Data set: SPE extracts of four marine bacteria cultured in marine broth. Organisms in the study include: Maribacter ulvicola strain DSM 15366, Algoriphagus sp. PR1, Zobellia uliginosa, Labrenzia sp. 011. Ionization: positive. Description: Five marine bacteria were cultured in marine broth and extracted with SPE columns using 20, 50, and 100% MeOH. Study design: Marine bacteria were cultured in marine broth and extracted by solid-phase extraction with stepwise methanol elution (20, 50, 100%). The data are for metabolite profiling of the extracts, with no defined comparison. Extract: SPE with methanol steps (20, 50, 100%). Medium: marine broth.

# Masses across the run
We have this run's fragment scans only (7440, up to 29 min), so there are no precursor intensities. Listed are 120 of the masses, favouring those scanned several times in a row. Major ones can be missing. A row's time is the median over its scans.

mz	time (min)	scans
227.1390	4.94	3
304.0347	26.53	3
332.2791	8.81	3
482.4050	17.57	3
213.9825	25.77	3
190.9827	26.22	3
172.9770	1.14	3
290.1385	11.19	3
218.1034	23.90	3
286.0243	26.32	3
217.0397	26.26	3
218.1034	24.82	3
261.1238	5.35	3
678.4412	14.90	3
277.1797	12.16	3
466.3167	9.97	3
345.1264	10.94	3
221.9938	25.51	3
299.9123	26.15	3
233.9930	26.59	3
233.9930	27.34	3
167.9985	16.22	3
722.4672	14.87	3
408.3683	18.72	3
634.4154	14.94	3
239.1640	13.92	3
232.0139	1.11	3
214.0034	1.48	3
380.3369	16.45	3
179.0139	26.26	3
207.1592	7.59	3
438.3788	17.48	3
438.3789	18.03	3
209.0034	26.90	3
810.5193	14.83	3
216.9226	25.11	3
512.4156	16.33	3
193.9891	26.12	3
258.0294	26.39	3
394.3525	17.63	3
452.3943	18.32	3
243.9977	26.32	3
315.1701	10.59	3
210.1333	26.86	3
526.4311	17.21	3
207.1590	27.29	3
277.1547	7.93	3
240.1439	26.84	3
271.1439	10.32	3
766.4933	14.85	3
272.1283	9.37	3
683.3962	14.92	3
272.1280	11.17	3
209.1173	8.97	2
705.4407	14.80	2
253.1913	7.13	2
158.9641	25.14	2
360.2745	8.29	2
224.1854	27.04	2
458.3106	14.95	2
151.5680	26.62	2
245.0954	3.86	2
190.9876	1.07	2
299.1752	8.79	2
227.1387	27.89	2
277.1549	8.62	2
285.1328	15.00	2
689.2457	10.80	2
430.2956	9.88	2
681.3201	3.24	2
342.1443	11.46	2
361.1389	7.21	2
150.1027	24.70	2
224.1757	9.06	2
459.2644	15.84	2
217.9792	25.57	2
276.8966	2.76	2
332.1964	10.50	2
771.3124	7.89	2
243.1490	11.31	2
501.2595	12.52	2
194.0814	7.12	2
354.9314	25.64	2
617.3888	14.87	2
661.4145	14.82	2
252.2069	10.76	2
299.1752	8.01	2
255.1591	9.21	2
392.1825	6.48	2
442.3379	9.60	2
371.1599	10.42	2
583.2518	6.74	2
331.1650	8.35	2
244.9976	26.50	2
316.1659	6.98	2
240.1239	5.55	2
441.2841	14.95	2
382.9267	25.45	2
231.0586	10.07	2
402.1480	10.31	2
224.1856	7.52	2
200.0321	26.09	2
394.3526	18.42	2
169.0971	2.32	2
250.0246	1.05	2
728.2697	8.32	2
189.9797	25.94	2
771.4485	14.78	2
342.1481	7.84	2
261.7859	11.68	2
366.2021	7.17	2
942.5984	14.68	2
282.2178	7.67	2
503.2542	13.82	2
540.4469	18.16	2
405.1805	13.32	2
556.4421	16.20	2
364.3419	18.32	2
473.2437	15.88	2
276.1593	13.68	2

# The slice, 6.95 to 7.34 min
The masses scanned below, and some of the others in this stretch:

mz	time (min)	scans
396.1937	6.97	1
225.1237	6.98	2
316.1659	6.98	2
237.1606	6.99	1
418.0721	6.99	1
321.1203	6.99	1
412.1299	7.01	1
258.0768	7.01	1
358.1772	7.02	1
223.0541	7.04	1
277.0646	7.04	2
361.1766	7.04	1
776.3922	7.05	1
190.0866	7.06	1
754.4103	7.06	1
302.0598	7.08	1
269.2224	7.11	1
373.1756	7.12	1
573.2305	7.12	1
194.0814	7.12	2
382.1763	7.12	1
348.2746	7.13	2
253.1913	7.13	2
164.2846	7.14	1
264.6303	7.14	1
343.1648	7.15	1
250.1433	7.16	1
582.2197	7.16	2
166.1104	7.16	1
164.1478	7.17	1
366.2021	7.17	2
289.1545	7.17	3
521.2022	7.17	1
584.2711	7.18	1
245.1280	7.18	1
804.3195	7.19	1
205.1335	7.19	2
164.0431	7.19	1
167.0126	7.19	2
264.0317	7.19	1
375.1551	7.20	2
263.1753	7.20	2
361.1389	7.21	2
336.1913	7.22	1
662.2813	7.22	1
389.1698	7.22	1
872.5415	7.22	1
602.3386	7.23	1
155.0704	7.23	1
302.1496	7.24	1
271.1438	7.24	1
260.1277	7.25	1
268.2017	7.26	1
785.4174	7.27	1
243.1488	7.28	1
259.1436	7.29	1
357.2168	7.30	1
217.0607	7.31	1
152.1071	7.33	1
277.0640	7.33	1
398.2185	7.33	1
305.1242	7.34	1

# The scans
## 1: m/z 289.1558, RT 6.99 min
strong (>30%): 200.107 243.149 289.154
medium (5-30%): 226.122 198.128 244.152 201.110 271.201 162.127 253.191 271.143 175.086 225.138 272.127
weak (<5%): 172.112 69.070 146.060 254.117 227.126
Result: Likely formula C16H20N2O3 ([M+H]+, ion C16H21N2O3+). (p = 0.97).
Ranked candidates for C16H20N2O3 [M+H]+: CC(C)=CCc1cc(O)c2c(CC(N)C(=O)O)c[nH]c2c1 (0.06); C=CC(C)(C)C1(CC(N)C(=O)O)C(=O)Nc2ccccc21 (in silico) (0.05); not listed (0.89)
Assigned peaks: 69.070: C5H9+; 162.127: C11H16N+ loss of C5H5NO3; 172.112: C12H14N+ loss of C4H7NO3; 175.086: C10H11N2O+ loss of C6H10O2; 198.128: C14H16N+ loss of C2H5NO3; 200.107: C13H14NO+ loss of C3H7NO2; 225.138: C15H17N2+ loss of CH2O2 + H2O; 226.122: C15H16NO+ loss of CH5NO2; 243.149: C15H19N2O+ loss of CH2O2; 271.143: C16H19N2O2+ loss of H2O; 272.127: C16H18NO3+ loss of NH3; 289.154: C16H21N2O3+ (precursor)

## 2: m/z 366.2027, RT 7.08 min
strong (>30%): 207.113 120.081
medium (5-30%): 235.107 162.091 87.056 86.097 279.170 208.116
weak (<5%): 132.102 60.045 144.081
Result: Likely formula C18H27N3O5 ([M+H]+, ion C18H28N3O5+). (p = 1.00). Likely class: Polypeptides.
Ranked candidates for C18H27N3O5 [M+H]+: Ser-Phe-Leu, CC(C)CC(NC(=O)C(Cc1ccccc1)NC(=O)C(N)CO)C(=O)O (0.20); Ser-Phe-Ile, CCC(C)C(NC(=O)C(Cc1ccccc1)NC(=O)C(N)CO)C(=O)O (0.14); not listed (0.66)
Assigned peaks: 86.097: C5H12N+; 87.056: C3H7N2O+; 120.081: C8H10N+; 132.102: C6H14NO2+; 162.091: C10H12NO+; 207.113: C11H15N2O2+ loss of C7H13NO3; 235.107: C12H15N2O3+ loss of C6H13NO2; 279.170: C15H23N2O3+ loss of C3H5NO2

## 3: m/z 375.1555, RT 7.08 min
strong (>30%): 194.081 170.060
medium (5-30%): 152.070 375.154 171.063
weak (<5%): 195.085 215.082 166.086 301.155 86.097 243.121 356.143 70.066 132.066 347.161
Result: Likely formula C19H22N2O6 ([M+H]+, ion C19H23N2O6+). (p = 0.77).
Ranked candidates for C19H22N2O6 [M+H]+: Cc1c(C=O)[nH]c(Cc2[nH]c(C=O)c(C)c2CCC(=O)O)c1CCC(=O)O (0.46); Cc1c(Cc2[nH]c(C=O)c(CCC(=O)O)c2C)[nH]c(C=O)c1CCC(=O)O (in silico) (0.03); not listed (0.51)
Assigned peaks: 152.070: C8H10NO2+; 170.060: C11H8NO+; 194.081: C10H12NO3+ loss of C9H11NO3; 375.154: C19H23N2O6+ (precursor)

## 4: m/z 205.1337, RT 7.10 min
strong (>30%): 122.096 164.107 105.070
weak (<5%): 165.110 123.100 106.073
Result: The ion is C12H17N2O+. (p = 1.00).
Assigned peaks: 105.070: C8H9+ loss of C4H8N2O; 122.096: C8H12N+ loss of C4H5NO; 164.107: C10H14NO+ loss of C2H3N

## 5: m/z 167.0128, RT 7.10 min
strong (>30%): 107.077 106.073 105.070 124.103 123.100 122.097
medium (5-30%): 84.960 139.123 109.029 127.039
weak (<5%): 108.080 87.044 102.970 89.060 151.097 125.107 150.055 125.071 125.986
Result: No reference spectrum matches. Formula: undetermined.

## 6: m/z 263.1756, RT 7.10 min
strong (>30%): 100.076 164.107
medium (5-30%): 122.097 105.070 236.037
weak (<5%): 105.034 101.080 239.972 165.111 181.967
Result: Best ion formula, uncertain: C15H23N2O2+. (p = 0.61).
Assigned peaks: 100.076: C5H10NO+ loss of C10H13NO; 105.034: C7H5O+ loss of C8H18N2O; 105.070: C8H9+ loss of C7H14N2O2; 122.097: C8H12N+ loss of C7H11NO2; 164.107: C10H14NO+ loss of C5H9NO

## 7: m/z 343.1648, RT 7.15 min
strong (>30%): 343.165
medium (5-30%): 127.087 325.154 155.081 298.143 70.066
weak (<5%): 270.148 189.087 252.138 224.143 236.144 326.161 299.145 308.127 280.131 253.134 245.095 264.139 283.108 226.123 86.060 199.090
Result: Best ion formula, uncertain: C19H23N2O4+. (p = 0.78).
Assigned peaks: 70.066: C4H8N+; 86.060: C4H8NO+; 127.087: C6H11N2O+; 155.081: C7H11N2O2+ loss of C12H12O2; 189.087: C7H13N2O4+ loss of C12H10; 224.143: C16H18N+ loss of C3H5NO4; 226.123: C15H16NO+ loss of C4H7NO3; 236.144: C17H18N+ loss of C2H5NO4; 245.095: C18H13O+; 252.138: C17H18NO+ loss of C2H5NO3; 253.134: C16H17N2O+ loss of C3H6O3; 264.139: C18H18NO+ loss of CH5NO3; 270.148: C17H20NO2+ loss of C2H3NO2; 283.108: C16H15N2O3+ loss of C3H8O; 298.143: C18H20NO3+ loss of CH3NO; 308.127: C19H18NO3+ loss of H2O + NH3; 325.154: C19H21N2O3+ loss of H2O; 343.165: C19H23N2O4+ (precursor)

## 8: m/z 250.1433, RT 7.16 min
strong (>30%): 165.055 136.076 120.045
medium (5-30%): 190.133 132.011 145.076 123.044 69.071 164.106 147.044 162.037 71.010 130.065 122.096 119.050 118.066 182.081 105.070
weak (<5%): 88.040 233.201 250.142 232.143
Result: The ion is C14H20NO3+. (p = 1.00). Likely class: Carboxylic acids and derivatives.
Assigned peaks: 69.071: C5H9+ loss of C9H11NO3; 88.040: C3H6NO2+ loss of C11H14O; 105.070: C8H9+ loss of C6H11NO3; 118.066: C8H8N+ loss of C6H12O3; 119.050: C8H7O+ loss of C6H13NO2; 120.045: C7H6NO+ loss of C7H14O2; 122.096: C8H12N+ loss of C6H8O3; 123.044: C7H7O2+ loss of C7H13NO; 130.065: C9H8N+ loss of C5H12O3; 136.076: C8H10NO+ loss of C6H10O2; 147.044: C9H7O2+ loss of C5H13NO; 164.106: C10H14NO+ loss of C4H6O2; 165.055: C9H9O3+ loss of C5H11N; 182.081: C9H12NO3+ loss of C5H8; 250.142: C14H20NO3+ (precursor)

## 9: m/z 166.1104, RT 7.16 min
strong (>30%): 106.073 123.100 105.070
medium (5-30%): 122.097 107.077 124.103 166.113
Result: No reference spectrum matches. Formula: undetermined. Small ions: 122.097 C8H12N+, 105.070 C8H9+.

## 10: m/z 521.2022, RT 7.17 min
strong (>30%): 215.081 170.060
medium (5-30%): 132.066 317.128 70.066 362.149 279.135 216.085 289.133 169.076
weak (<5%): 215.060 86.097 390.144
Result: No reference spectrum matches. Formula: undetermined. Small ions: 132.066 C5H10NO3+, 70.066 C4H8N+.

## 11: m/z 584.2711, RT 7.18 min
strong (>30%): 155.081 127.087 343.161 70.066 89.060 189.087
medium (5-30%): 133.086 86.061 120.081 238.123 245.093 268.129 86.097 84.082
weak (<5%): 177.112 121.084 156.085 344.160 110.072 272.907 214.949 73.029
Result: Best ion formula, uncertain: C29H38N5O8+. (p = 0.73).
Ranked candidates for C29H37N5O8 [M+H]+: CC(O)C(NC(=O)C(Cc1ccc(O)cc1)NC(=O)C1CCCN1C(=O)CN)C(=O)NC(Cc1ccccc1)C(=O)O (in silico) (0.10); not listed (0.90)
Assigned peaks: 70.066: C4H8N+; 84.082: C5H10N+; 86.061: C4H8NO+; 86.097: C5H12N+; 120.081: C8H10N+; 127.087: C6H11N2O+; 155.081: C7H11N2O2+; 189.087: C7H13N2O4+; 238.123: C16H16NO+; 245.093: C13H13N2O3+; 268.129: C12H18N3O4+; 343.161: C14H23N4O6+

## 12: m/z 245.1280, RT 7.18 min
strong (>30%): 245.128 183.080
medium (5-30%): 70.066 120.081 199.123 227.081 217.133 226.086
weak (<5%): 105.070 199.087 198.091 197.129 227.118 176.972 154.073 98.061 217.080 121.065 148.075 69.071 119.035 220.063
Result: The ion is C14H17N2O2+. (p = 1.00). Likely class: Carboxylic acids and derivatives.
Assigned peaks: 70.066: C4H8N+ loss of C10H9NO2; 98.061: C5H8NO+ loss of C9H9NO; 105.070: C8H9+ loss of C6H8N2O2; 120.081: C8H10N+ loss of C6H7NO2; 183.080: C13H11O+ loss of CH6N2O; 198.091: C13H12NO+ loss of CH5NO; 199.087: C12H11N2O+ loss of C2H6O; 199.123: C13H15N2+ loss of CH2O2; 217.133: C13H17N2O+ loss of CO; 227.118: C14H15N2O+ loss of H2O; 245.128: C14H17N2O2+ (precursor)

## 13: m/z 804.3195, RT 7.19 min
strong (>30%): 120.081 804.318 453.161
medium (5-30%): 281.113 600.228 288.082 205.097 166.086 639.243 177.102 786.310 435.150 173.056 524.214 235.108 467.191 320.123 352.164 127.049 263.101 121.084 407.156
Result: [M+H]+ of C39H45N7O12; a weak lead is NC(Cc1ccccc1)C(=O)NCC(=O)NC(Cc1ccccc1)C(=O)NC(CC(=O)O)C(=O)NCC(=O)NC(CC(=O)O)C(=O)NC(Cc1ccccc1)C(=O)O or something close to it. (p = 0.51).
Ranked candidates for C39H45N7O12 [M+H]+: NC(Cc1ccccc1)C(=O)NCC(=O)NC(Cc1ccccc1)C(=O)NC(CC(=O)O)C(=O)NCC(=O)NC(CC(=O)O)C(=O)NC(Cc1ccccc1)C(=O)O (0.31); not listed (0.69)
Assigned peaks: 120.081: C8H10N+; 166.086: C9H12NO2+; 173.056: C6H9N2O4+; 177.102: C10H13N2O+; 205.097: C11H13N2O2+; 235.108: C12H15N2O3+; 320.123: C15H18N3O5+; 352.164: C20H22N3O3+; 453.161: C19H25N4O9+; 786.310: C39H44N7O11+ loss of H2O; 804.318: C39H46N7O12+ (precursor)

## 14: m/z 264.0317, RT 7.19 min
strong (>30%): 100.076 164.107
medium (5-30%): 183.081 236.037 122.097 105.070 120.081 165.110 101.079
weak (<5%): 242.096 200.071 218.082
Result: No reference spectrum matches. Formula: undetermined. Neutral losses: CO to 236.037. Small ions: 105.070 C8H9+.

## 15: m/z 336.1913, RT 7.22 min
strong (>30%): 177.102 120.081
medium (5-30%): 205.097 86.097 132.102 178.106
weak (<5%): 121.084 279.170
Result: Likely formula C17H25N3O4 ([M+H]+, ion C17H26N3O4+). (p = 1.00).
Ranked candidates for C17H25N3O4 [M+H]+: Gly-Phe-Leu, CC(C)CC(NC(=O)C(Cc1ccccc1)NC(=O)CN)C(=O)O (0.20); Gly-Phe-Ile, CCC(C)C(NC(=O)C(Cc1ccccc1)NC(=O)CN)C(=O)O (0.06); Phe-Gly-Leu, CC(C)CC(NC(=O)CNC(=O)C(N)Cc1ccccc1)C(=O)O (0.03); not listed (0.71)
Assigned peaks: 86.097: C5H12N+; 120.081: C8H10N+; 132.102: C6H14NO2+; 177.102: C10H13N2O+ loss of C7H13NO3; 205.097: C11H13N2O2+ loss of C6H13NO2

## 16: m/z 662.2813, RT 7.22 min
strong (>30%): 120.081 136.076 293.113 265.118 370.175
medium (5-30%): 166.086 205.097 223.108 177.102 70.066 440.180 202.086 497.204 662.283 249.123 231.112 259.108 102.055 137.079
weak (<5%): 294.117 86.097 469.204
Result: Likely formula C34H39N5O9 ([M+H]+, ion C34H40N5O9+). (p = 0.73).
Assigned peaks: 70.066: C4H8N+; 102.055: C4H8NO2+; 120.081: C8H10N+; 136.076: C8H10NO+; 166.086: C9H12NO2+; 177.102: C10H13N2O+; 202.086: C12H12NO2+; 205.097: C11H13N2O2+; 223.108: C11H15N2O3+; 231.112: C13H15N2O2+; 249.123: C13H17N2O3+; 259.108: C14H15N2O3+; 265.118: C13H17N2O4+; 293.113: C14H17N2O5+; 370.175: C20H24N3O4+; 440.180: C23H26N3O6+; 497.204: C25H29N4O7+ loss of C9H11NO2; 662.283: C34H40N5O9+ (precursor)

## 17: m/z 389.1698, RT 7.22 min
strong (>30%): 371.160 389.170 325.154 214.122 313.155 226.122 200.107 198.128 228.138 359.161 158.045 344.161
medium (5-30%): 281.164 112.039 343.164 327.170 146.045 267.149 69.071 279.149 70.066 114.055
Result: Likely formula C20H24N2O6 ([M+H]+, ion C20H25N2O6+). (p = 0.80).
Assigned peaks: 69.071: C5H9+; 70.066: C4H8N+; 112.039: C5H6NO2+; 114.055: C5H8NO2+; 146.045: C5H8NO4+; 158.045: C6H8NO4+; 198.128: C14H16N+ loss of C6H9NO6; 200.107: C13H14NO+ loss of C7H11NO5; 214.122: C14H16NO+ loss of C6H9NO5; 226.122: C15H16NO+ loss of C5H9NO5; 228.138: C15H18NO+ loss of C5H7NO5; 267.149: C17H19N2O+ loss of C3H6O5; 279.149: C18H19N2O+ loss of C2H6O5; 281.164: C18H21N2O+ loss of C2H4O5; 313.155: C18H21N2O3+ loss of C2H4O3; 325.154: C19H21N2O3+ loss of CH2O2 + H2O; 327.170: C19H23N2O3+ loss of CH2O3; 343.164: C19H23N2O4+ loss of CH2O2; 359.161: C19H23N2O5+ loss of CH2O; 371.160: C20H23N2O5+ loss of H2O; 389.170: C20H25N2O6+ (precursor)

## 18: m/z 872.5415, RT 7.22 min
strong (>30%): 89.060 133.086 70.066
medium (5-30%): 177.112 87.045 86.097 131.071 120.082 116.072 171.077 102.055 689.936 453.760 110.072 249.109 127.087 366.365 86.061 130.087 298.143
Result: Best ion formula, uncertain: C38H82NO20+. (p = 0.86). Likely class: Organooxygen compounds.
Assigned peaks: 87.045: C4H7O2+; 89.060: C4H9O2+; 131.071: C6H11O3+; 133.086: C6H13O3+; 177.112: C8H17O4+; 298.143: C18H20NO3+

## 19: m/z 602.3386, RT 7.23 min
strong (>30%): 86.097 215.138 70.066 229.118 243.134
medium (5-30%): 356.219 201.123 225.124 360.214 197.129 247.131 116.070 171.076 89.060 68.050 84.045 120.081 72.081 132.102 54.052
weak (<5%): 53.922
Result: Likely formula C27H47N5O10 ([M+H]+, ion C27H48N5O10+). (p = 0.96).
Assigned peaks: 68.050: C4H6N+; 70.066: C4H8N+; 72.081: C4H10N+; 84.045: C4H6NO+; 86.097: C5H12N+; 89.060: C4H9O2+; 116.070: C5H10NO2+; 120.081: C8H10N+; 132.102: C6H14NO2+; 171.076: C7H11N2O3+; 197.129: C10H17N2O2+; 201.123: C9H17N2O3+; 215.138: C10H19N2O3+; 225.124: C11H17N2O3+; 229.118: C10H17N2O4+; 243.134: C11H19N2O4+

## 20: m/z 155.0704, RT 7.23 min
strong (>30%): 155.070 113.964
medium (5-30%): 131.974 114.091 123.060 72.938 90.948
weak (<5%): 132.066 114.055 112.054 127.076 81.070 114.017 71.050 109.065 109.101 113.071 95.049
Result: The ion is C8H11O3+. Some main peaks are unassigned, so the spectrum may be mixed.

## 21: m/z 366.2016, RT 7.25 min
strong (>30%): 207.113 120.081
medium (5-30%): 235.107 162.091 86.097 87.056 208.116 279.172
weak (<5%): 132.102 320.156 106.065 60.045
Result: Likely formula C18H27N3O5 ([M+H]+, ion C18H28N3O5+). (p = 1.00). Likely class: Polypeptides.
Ranked candidates for C18H27N3O5 [M+H]+: Ser-Phe-Leu, CC(C)CC(NC(=O)C(Cc1ccccc1)NC(=O)C(N)CO)C(=O)O (0.20); Ser-Phe-Ile, CCC(C)C(NC(=O)C(Cc1ccccc1)NC(=O)C(N)CO)C(=O)O (0.14); not listed (0.66)
Assigned peaks: 86.097: C5H12N+; 87.056: C3H7N2O+; 120.081: C8H10N+; 132.102: C6H14NO2+; 162.091: C10H12NO+; 207.113: C11H15N2O2+ loss of C7H13NO3; 235.107: C12H15N2O3+ loss of C6H13NO2; 279.172: C15H23N2O3+ loss of C3H5NO2

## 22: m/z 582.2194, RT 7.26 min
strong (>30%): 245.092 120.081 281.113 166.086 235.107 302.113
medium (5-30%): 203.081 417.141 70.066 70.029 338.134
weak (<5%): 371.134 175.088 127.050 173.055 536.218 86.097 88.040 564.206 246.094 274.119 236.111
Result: Likely formula C28H31N5O9 ([M+H]+, ion C28H32N5O9+). (p = 0.97).
Assigned peaks: 70.029: C3H4NO+; 70.066: C4H8N+; 120.081: C8H10N+; 127.050: C5H7N2O2+; 166.086: C9H12NO2+; 173.055: C6H9N2O4+; 203.081: C11H11N2O2+; 235.107: C12H15N2O3+; 245.092: C13H13N2O3+; 281.113: C13H17N2O5+; 302.113: C15H16N3O4+; 338.134: C15H20N3O6+; 417.141: C19H21N4O7+ loss of C9H11NO2

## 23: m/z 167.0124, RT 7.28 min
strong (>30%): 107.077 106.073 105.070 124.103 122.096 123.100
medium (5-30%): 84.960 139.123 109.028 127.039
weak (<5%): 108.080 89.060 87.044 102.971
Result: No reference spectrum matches. Formula: undetermined.

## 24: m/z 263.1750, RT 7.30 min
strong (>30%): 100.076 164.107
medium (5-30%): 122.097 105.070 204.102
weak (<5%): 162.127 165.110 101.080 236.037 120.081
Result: Best ion formula, uncertain: C15H23N2O2+. (p = 0.61).
Assigned peaks: 100.076: C5H10NO+ loss of C10H13NO; 105.070: C8H9+ loss of C7H14N2O2; 122.097: C8H12N+ loss of C7H11NO2; 162.127: C11H16N+ loss of C4H7NO2; 164.107: C10H14NO+ loss of C5H9NO; 204.102: C12H14NO2+ loss of C3H9N

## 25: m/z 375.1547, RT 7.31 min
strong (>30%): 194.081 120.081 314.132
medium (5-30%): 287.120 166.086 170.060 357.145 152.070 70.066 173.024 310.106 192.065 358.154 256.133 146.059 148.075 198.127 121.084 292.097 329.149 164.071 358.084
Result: Likely formula C19H22N2O6 ([M+H]+, ion C19H23N2O6+). (p = 0.73).
Assigned peaks: 70.066: C4H8N+; 120.081: C8H10N+; 146.059: C9H8NO+; 148.075: C9H10NO+; 152.070: C8H10NO2+; 164.071: C9H10NO2+; 166.086: C9H12NO2+; 170.060: C11H8NO+; 192.065: C10H10NO3+ loss of C9H13NO3; 194.081: C10H12NO3+ loss of C9H11NO3; 198.127: C14H16N+ loss of C5H7NO6; 256.133: C16H18NO2+ loss of C3H5NO4; 292.097: C18H14NO3+; 310.106: C18H16NO4+; 329.149: C18H21N2O4+ loss of CH2O2; 357.145: C19H21N2O5+ loss of H2O; 358.154: C19H22N2O5+•

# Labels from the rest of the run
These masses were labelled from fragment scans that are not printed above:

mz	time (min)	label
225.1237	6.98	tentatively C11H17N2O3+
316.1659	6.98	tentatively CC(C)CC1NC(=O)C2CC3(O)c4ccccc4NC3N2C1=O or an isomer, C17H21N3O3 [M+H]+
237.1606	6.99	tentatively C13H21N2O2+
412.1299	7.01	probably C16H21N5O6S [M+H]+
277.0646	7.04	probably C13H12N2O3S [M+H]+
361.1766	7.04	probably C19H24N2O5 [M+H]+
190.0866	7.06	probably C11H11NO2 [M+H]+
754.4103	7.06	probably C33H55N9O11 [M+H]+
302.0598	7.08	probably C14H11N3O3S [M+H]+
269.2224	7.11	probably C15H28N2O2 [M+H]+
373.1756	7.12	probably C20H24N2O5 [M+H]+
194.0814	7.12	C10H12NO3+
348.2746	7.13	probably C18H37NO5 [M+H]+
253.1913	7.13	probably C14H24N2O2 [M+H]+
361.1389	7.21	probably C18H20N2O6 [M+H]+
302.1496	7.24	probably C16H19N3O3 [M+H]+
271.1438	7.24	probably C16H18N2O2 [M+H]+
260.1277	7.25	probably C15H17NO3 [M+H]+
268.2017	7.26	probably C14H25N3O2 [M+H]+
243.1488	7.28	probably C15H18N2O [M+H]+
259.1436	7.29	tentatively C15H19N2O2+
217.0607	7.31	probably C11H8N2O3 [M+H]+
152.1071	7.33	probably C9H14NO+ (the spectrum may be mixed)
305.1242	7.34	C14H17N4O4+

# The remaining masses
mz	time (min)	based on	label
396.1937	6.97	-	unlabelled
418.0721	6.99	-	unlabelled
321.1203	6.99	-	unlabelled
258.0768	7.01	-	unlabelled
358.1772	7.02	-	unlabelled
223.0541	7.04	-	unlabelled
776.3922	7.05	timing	probably [M+Na]+ of the molecule that gives 754.4103 (C33H55N9O11)
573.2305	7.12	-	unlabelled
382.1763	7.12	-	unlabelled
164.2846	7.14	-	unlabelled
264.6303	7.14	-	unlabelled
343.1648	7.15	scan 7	tentatively C19H23N2O4+
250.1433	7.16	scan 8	C14H20NO3+
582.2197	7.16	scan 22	probably C28H31N5O9 [M+H]+
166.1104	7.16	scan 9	unlabelled
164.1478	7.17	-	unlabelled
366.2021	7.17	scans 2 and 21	probably C18H27N3O5 [M+H]+
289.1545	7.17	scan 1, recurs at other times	probably C16H20N2O3 [M+H]+ (perhaps background, or a peak's tail)
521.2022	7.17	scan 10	unlabelled
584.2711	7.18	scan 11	tentatively C29H38N5O8+
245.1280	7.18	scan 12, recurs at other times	C14H17N2O2+ (perhaps background, or a peak's tail)
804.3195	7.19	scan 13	tentatively NC(Cc1ccccc1)C(=O)NCC(=O)NC(Cc1ccccc1)C(=O)NC(CC(=O)O)C(=O)NCC(=O)NC(CC(=O)O)C(=O)NC(Cc1ccccc1)C(=O)O or an isomer, C39H45N7O12 [M+H]+
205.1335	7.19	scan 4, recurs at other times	C12H17N2O+ (perhaps background, or a peak's tail)
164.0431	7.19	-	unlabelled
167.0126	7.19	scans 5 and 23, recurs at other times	unlabelled (perhaps background, or a peak's tail)
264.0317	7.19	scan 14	unlabelled
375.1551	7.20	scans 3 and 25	probably C19H22N2O6 [M+H]+
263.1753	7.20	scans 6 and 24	tentatively C15H23N2O2+
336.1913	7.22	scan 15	probably C17H25N3O4 [M+H]+
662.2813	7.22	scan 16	probably C34H39N5O9 [M+H]+
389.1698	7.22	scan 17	probably C20H24N2O6 [M+H]+
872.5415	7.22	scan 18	tentatively C38H82NO20+
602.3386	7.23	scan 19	probably C27H47N5O10 [M+H]+
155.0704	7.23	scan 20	probably C8H11O3+ (the spectrum may be mixed)
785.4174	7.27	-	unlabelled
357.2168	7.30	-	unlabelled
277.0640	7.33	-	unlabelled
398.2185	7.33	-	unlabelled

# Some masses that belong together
- At 7.06 min, 2 masses probably come from one molecule, C33H55N9O11: 754.4103 [M+H]+ and 776.3922 [M+Na]+.